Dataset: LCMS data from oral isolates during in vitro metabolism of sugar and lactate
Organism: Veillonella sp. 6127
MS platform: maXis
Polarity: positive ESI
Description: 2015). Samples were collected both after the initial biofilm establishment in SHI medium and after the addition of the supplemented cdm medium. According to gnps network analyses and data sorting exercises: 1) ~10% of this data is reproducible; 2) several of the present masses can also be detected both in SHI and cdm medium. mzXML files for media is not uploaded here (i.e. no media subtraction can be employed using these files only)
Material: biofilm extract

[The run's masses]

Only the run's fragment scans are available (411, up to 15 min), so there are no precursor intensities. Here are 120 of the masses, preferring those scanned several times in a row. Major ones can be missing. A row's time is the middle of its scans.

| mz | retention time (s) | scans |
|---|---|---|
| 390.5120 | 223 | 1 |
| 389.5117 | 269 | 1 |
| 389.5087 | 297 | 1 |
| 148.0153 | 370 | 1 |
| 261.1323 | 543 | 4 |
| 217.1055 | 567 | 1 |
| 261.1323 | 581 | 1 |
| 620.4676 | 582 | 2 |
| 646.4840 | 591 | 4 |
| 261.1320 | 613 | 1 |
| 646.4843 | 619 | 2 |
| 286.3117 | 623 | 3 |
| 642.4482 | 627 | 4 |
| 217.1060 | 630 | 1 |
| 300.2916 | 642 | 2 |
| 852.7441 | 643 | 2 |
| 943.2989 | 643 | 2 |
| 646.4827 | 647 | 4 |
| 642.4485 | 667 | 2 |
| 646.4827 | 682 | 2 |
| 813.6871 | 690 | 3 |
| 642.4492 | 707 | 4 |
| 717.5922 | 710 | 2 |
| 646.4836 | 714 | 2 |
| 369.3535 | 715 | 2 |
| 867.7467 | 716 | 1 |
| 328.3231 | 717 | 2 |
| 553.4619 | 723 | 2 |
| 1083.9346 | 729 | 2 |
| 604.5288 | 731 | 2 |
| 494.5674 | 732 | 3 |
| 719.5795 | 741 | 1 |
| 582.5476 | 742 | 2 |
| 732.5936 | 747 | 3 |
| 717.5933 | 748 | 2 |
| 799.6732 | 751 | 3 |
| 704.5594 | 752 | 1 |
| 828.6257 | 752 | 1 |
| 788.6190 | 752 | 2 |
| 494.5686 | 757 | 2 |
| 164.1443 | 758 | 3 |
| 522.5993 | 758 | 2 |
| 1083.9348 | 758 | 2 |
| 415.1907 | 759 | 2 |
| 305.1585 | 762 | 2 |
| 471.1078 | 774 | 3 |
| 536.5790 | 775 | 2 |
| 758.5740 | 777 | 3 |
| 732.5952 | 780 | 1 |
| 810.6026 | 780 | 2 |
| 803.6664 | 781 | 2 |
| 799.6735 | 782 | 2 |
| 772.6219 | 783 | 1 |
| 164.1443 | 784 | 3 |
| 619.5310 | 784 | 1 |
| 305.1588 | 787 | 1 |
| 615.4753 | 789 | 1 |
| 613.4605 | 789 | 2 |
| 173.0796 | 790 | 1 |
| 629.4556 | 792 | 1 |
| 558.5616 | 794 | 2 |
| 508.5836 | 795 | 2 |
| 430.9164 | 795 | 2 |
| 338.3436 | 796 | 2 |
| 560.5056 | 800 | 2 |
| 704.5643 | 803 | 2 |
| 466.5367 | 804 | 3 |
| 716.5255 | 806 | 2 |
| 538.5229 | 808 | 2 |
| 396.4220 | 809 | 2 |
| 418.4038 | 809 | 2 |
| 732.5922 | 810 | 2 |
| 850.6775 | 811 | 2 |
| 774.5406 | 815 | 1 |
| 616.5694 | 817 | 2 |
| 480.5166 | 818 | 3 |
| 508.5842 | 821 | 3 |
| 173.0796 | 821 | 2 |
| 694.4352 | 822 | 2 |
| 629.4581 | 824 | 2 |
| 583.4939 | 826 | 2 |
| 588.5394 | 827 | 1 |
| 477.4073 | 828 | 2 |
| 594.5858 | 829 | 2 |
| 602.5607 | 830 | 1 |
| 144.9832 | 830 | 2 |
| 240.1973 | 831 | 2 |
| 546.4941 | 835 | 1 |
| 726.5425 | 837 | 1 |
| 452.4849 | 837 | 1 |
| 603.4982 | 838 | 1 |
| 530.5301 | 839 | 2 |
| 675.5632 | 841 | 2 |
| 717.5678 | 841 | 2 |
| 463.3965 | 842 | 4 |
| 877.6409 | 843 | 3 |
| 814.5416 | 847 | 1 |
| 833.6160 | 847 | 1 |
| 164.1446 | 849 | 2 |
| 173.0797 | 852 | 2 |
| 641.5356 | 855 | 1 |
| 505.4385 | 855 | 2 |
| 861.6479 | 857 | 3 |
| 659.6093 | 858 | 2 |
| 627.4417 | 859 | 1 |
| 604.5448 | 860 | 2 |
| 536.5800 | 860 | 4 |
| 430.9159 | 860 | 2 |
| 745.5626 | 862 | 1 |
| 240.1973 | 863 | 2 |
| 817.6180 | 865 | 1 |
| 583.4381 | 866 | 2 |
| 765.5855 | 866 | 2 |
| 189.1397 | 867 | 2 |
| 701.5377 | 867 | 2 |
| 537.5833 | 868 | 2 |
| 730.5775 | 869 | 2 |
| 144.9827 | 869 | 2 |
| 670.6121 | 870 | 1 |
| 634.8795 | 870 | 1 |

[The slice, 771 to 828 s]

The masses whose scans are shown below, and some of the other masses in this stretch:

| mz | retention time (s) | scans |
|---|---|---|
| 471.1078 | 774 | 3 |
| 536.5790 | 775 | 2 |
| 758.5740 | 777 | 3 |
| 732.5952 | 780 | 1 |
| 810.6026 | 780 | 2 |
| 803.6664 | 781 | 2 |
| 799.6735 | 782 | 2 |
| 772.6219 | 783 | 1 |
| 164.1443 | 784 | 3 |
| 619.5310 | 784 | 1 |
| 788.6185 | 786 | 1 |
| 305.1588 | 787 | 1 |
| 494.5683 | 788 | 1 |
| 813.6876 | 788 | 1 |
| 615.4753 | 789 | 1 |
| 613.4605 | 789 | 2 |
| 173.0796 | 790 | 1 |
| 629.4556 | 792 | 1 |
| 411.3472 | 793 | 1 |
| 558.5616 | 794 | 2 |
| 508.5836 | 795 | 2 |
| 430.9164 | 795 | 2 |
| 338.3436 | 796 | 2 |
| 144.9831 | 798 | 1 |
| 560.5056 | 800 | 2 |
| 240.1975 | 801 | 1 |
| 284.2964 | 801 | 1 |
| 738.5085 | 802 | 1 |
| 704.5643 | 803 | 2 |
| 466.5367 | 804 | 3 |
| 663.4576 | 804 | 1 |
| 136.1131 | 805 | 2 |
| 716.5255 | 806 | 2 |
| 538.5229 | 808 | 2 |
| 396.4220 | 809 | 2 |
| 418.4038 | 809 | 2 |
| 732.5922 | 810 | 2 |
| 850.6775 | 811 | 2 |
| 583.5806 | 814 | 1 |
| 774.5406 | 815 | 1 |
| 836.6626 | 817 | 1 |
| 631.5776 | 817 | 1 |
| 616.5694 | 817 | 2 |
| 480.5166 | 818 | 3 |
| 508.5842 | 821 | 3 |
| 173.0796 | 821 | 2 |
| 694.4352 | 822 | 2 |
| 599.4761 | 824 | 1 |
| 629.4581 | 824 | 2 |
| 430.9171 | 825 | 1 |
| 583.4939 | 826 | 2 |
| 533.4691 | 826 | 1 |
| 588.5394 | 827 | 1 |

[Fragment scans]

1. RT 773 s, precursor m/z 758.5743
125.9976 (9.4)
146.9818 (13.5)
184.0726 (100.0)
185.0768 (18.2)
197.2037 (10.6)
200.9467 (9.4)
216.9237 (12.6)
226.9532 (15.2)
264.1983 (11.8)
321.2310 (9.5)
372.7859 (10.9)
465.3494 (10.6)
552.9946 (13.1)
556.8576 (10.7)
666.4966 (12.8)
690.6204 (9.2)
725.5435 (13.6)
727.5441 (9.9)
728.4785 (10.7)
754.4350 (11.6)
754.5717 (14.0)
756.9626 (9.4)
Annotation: Likely formula C42H80NO8P ([M+H]+, ion C42H81NO8P+).

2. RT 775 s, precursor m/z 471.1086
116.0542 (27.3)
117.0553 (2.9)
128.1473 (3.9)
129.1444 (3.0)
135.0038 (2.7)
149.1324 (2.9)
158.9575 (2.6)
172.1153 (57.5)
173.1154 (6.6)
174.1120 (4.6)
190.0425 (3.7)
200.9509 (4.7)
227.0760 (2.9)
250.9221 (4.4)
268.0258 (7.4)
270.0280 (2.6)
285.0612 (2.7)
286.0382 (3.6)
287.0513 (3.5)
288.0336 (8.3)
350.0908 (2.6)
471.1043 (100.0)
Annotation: Tentative formulas, best first: C19H23N2O10S+, score 0.26. Precursor loses C8H13NO5 to 268.0258.

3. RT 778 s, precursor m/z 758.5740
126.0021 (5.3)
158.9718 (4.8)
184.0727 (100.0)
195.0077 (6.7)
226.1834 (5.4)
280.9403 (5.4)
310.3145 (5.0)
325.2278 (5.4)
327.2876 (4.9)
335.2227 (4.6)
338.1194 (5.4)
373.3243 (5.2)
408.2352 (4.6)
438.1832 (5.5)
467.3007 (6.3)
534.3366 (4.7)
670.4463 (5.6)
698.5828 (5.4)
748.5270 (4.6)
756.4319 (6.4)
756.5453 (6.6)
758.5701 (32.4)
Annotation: Likely the lipid PC 34:2 (C42H80NO8P, [M+H]+). Confidence 0.81.
Annotated peaks:
  184.0727 C5H15NO4P+
  327.2876 C20H39O3+
  335.2227 C20H31O4+
  758.5701 precursor

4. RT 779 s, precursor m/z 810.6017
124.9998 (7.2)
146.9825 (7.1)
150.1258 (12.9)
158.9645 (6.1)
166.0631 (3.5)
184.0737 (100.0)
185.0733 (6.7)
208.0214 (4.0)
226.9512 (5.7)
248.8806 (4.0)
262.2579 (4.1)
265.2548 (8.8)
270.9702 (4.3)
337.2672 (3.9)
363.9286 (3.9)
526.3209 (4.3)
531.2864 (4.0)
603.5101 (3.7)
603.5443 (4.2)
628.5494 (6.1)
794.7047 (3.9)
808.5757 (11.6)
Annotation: Likely the lipid PC 38:4 (C46H84NO8P, [M+H]+). Confidence 0.74.
Annotated peaks:
  124.9998 C2H6O4P+
  146.9825 C4H4O4P+
  150.1258 C10H16N+
  265.2548 C18H33O+

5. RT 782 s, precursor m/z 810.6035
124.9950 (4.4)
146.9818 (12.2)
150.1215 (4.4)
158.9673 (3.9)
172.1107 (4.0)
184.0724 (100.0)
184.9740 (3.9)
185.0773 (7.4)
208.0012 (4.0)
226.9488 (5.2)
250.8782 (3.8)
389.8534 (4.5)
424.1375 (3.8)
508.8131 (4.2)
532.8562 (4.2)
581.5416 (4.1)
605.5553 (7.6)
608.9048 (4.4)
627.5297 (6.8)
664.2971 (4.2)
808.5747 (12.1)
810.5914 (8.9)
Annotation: Likely the lipid PC 38:4 (C46H84NO8P, [M+H]+). Confidence 0.74.
Annotated peaks:
  184.0724 C5H15NO4P+
  810.5914 precursor

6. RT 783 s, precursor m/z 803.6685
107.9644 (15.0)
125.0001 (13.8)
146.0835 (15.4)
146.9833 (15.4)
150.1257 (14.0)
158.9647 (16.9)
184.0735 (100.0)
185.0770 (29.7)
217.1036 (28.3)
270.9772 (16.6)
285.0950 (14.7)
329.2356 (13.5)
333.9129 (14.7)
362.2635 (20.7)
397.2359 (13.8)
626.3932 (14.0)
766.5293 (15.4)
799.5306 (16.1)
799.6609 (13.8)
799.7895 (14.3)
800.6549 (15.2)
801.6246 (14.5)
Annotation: Ion formula probably C45H92N2O7P+. A better scan would help confirm this.

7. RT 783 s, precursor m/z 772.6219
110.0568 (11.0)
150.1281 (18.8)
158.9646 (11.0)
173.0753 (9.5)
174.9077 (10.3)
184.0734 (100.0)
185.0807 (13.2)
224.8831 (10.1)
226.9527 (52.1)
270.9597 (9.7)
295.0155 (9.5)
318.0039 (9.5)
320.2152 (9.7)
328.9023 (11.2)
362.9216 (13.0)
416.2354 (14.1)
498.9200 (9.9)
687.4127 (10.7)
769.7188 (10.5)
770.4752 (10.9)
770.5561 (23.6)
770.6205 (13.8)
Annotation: Tentatively the lipid PC O-36:2 (C44H86NO7P, [M+H]+).

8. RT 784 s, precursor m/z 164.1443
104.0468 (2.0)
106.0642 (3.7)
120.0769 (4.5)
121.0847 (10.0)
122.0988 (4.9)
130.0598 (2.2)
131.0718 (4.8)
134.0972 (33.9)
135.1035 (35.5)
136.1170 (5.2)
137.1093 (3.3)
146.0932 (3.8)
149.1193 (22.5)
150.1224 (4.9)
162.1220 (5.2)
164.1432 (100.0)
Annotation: Likely formula C11H17N ([M+H]+, ion C11H18N+). A better scan would help confirm this. Confidence 0.74.
Annotated peaks:
  106.0642 C7H8N+ (C4H10 lost)
  134.0972 C9H12N+ (C2H6 lost)
  164.1432 precursor

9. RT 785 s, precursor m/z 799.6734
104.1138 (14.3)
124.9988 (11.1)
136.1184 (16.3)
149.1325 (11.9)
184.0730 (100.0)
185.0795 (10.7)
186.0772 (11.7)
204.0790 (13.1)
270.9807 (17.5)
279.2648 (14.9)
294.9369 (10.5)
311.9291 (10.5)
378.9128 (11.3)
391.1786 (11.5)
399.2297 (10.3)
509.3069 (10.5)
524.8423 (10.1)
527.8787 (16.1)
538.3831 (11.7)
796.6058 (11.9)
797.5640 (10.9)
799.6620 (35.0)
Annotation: Likely formula C46H91N2O6P ([M+H]+, ion C46H92N2O6P+).

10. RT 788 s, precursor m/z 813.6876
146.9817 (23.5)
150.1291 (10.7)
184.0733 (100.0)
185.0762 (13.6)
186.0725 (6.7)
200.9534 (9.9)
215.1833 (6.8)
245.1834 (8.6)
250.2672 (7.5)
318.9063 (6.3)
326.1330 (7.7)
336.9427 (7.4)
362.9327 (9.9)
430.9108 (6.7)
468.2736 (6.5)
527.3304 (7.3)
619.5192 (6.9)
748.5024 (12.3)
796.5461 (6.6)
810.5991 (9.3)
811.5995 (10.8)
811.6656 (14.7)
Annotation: Tentatively the lipid SM 42:2;O2 (C47H93N2O6P, [M+H]+). Confidence 0.57.
Annotated peaks:
  150.1291 C10H16N+
  245.1834 C12H25N2O3+
  619.5192 C34H72N2O5P+

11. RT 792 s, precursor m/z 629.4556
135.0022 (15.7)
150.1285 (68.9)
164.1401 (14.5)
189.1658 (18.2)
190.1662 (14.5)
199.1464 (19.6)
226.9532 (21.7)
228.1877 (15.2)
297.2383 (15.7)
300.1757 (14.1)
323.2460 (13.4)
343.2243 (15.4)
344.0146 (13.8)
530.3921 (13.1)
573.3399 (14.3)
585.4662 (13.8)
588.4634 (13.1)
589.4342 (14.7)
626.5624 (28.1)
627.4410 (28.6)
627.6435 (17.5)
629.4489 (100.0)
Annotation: Precursor loses CO2 to 585.4662. Low-mass fragments fit 150.1285 C10H16N+.

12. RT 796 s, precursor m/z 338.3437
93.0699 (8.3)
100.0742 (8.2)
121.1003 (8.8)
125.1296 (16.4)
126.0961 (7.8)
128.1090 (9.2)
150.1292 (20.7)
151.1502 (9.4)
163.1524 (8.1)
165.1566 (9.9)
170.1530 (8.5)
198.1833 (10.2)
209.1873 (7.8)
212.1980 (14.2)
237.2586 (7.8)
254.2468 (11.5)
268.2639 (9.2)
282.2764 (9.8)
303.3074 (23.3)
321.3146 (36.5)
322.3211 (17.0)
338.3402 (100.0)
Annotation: Tentatively the lipid FA 22:1 amide (C22H43NO, [M+H]+). Confidence 0.52.
Annotated peaks:
  93.0699 C7H9+
  100.0742 C5H10NO+
  121.1003 C9H13+
  150.1292 C10H16N+
  170.1530 C10H20NO+
  198.1833 C12H24NO+
  209.1873 C14H25O+
  212.1980 C13H26NO+
  237.2586 C17H33+
  254.2468 C16H32NO+ (C6H12 lost)
  268.2639 C17H34NO+ (C5H10 lost)
  282.2764 C18H36NO+ (C4H8 lost)
  303.3074 C22H39+ (H2O + NH3 lost)
  321.3146 C22H41O+ (NH3 lost)
  338.3402 precursor

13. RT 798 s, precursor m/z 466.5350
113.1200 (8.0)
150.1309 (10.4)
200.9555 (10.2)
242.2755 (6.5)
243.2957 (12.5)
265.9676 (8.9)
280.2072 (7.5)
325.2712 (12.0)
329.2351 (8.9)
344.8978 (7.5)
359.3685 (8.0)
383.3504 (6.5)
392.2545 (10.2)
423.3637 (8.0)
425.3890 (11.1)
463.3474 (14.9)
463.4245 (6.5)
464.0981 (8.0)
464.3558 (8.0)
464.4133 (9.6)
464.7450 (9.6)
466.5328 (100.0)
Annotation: Ion formula probably C32H68N+. A better scan would help confirm this.

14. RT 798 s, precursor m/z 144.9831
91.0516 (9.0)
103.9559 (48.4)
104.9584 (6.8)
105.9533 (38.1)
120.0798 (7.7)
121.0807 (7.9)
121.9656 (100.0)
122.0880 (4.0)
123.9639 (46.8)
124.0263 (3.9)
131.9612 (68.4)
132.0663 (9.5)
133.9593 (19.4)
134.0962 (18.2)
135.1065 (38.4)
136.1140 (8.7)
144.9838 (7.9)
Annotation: Reads as inorganic or metal-containing ion. Confidence 0.80.

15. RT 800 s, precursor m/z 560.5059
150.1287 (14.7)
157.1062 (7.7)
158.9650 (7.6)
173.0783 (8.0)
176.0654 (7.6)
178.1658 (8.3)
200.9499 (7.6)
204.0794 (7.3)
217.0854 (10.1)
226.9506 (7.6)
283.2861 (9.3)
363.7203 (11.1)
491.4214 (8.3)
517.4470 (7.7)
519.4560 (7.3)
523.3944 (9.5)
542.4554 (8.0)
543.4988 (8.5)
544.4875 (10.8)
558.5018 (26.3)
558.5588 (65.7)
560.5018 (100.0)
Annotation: Composition C34H67NNaO3+; not identified further. Another ion of the same compound would help confirm this.

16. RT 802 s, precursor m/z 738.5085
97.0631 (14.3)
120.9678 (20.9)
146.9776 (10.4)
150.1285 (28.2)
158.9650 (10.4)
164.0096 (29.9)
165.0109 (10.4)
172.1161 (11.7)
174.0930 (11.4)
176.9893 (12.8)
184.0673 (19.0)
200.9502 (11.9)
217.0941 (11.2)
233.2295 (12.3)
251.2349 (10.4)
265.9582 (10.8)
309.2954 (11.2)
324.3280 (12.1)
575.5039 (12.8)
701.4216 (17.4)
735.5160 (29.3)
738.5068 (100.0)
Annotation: Ion formula probably C39H74NNaO8P+. A better scan would help confirm this.

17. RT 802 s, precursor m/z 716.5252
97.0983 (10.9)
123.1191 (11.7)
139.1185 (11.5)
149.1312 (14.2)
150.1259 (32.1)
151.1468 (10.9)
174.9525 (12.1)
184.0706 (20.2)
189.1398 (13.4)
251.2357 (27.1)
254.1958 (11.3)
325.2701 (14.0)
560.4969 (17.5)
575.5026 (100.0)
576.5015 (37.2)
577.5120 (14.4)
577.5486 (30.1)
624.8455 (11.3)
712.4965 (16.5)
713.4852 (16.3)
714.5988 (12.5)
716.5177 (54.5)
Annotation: Ion formula probably C39H75NO8P+. Confidence 0.74.
Annotated peaks:
  149.1312 C11H17+
  150.1259 C10H16N+
  151.1468 C11H19+
  251.2357 C17H31O+
  325.2701 C20H37O3+
  575.5026 C37H67O4+
  716.5177 precursor

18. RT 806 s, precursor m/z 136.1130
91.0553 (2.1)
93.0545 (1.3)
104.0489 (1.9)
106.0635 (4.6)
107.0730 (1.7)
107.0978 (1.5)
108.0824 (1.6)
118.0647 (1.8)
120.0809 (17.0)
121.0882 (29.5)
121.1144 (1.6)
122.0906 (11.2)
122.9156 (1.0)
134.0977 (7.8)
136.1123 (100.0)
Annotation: Composition C9H14N+; not identified further. Confidence 1.00. Class: Pyridines and derivatives.
Annotated peaks:
  91.0553 C7H7+ (C2H7N lost)
  106.0635 C7H8N+ (C2H6 lost)
  108.0824 C7H10N+ (C2H4 lost)
  120.0809 C8H10N+ (CH4 lost)
  136.1123 precursor

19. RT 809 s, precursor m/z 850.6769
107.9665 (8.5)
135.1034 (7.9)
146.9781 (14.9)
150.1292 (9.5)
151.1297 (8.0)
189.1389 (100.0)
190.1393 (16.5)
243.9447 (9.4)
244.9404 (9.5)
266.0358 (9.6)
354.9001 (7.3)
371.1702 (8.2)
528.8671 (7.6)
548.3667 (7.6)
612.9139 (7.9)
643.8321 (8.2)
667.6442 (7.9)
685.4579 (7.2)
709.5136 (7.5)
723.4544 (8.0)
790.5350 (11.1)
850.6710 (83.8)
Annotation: Composition C48H93NNaO9+; not identified further. Another ion of the same compound would help confirm this. Some main peaks are unassigned, so the spectrum may be mixed.

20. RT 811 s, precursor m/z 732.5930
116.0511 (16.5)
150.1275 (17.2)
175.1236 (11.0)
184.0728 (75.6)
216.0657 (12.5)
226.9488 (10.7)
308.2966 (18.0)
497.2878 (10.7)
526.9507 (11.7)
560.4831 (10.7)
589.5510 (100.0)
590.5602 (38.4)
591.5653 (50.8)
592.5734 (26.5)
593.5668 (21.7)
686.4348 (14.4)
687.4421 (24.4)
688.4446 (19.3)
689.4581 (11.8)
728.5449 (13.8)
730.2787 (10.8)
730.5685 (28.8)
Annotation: Level 3: PC O-33:1 | C41H82NO7P | [M+H]+.
Annotated peaks:
  116.0511 C8H6N+
  150.1275 C10H16N+
  184.0728 C5H15NO4P+
  308.2966 C20H38NO+
  590.5602 C35H77NO3P+

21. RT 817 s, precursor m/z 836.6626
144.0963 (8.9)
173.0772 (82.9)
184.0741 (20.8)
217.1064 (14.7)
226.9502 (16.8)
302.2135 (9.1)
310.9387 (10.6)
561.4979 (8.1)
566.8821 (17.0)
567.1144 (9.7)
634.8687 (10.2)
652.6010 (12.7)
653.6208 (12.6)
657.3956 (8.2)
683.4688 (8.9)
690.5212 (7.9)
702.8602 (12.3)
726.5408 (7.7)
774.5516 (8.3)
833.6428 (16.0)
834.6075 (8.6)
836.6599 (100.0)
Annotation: Tentatively the lipid HexCer 41:1;O3 (C47H91NO9, [M+Na]+). Another ion of the same compound would help confirm this. Confidence 0.68.
Annotated peaks:
  173.0772 C6H14NaO4+
  302.2135 C19H28NO2+
  690.5212 C39H73NNaO7+
  726.5408 C39H77NNaO9+
  836.6599 precursor

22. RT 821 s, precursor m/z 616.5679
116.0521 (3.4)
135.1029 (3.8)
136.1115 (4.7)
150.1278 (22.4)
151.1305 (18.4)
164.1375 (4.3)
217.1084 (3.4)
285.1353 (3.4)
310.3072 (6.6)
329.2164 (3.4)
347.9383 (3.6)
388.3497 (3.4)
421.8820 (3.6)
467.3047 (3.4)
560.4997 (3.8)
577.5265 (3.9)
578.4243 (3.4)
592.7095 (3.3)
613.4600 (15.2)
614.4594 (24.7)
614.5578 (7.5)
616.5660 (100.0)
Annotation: Ion formula probably C38H75NNaO3+. Another ion of the same compound would help confirm this.

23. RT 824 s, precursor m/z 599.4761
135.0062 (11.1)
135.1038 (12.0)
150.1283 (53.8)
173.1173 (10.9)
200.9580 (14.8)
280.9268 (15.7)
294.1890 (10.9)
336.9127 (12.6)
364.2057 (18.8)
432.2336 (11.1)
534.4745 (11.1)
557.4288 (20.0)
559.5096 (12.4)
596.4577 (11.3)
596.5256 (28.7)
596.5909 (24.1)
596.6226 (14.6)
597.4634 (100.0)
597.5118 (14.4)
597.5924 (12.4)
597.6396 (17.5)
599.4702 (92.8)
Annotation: Precursor loses C3H6 to 557.4288. Low-mass fragments fit 150.1283 C10H16N+.

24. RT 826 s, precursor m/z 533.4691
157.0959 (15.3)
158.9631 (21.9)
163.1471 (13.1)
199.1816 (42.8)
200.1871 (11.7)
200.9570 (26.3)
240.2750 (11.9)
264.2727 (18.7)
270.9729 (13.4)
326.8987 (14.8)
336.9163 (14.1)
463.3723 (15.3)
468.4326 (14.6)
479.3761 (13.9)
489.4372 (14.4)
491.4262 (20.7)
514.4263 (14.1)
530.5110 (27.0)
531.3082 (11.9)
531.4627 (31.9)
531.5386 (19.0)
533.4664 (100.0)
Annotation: No confident match or formula.

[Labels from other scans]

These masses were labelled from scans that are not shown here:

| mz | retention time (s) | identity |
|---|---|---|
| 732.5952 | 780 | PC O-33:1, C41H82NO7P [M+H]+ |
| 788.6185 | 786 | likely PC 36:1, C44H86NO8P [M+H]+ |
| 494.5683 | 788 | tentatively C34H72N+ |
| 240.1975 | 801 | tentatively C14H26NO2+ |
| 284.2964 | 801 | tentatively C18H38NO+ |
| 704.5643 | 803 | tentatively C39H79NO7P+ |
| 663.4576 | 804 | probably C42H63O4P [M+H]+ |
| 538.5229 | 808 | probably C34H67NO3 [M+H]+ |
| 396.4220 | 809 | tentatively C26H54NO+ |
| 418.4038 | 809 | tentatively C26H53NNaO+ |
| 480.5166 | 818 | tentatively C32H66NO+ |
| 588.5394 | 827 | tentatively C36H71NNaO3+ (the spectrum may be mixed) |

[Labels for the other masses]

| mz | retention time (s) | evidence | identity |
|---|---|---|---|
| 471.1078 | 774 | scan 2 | not assigned |
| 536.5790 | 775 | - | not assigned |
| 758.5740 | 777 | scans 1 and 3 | likely PC 34:2, C42H80NO8P [M+H]+ |
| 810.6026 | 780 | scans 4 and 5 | likely PC 38:4, C46H84NO8P [M+H]+ |
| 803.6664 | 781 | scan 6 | tentatively C45H92N2O7P+ |
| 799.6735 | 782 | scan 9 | probably C46H91N2O6P [M+H]+ |
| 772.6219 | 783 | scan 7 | tentatively PC O-36:2, C44H86NO7P [M+H]+ |
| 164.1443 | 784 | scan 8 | probably C11H17N [M+H]+ |
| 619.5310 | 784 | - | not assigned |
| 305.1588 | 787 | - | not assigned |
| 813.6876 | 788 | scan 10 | tentatively SM 42:2;O2, C47H93N2O6P [M+H]+ |
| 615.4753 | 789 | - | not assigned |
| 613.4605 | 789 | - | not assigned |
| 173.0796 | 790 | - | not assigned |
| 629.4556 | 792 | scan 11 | not assigned |
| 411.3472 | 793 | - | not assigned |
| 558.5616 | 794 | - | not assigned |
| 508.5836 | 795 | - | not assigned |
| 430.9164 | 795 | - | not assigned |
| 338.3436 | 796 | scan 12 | tentatively FA 22:1 amide, C22H43NO [M+H]+, usually a lab contaminant |
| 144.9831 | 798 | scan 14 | probably an inorganic or metal-containing ion |
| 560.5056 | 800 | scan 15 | probably C34H67NNaO3+ |
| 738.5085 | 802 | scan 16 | tentatively C39H74NNaO8P+ |
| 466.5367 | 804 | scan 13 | tentatively C32H68N+ |
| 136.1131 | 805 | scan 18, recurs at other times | C9H14N+ (perhaps background, or a peak's tail) |
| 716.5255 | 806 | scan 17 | tentatively C39H75NO8P+ |
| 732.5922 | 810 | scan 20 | PC O-33:1, C41H82NO7P [M+H]+ |
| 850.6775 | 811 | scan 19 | probably C48H93NNaO9+ (the spectrum may be mixed) |
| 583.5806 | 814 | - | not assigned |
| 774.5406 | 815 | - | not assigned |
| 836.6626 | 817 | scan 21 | tentatively HexCer 41:1;O3, C47H91NO9 [M+Na]+ |
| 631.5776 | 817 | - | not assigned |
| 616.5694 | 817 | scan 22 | tentatively C38H75NNaO3+ |
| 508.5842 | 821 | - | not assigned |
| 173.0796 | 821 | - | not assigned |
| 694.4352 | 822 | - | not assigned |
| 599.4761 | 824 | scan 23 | not assigned |
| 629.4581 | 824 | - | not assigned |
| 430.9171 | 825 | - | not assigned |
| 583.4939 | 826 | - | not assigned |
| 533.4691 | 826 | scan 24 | not assigned |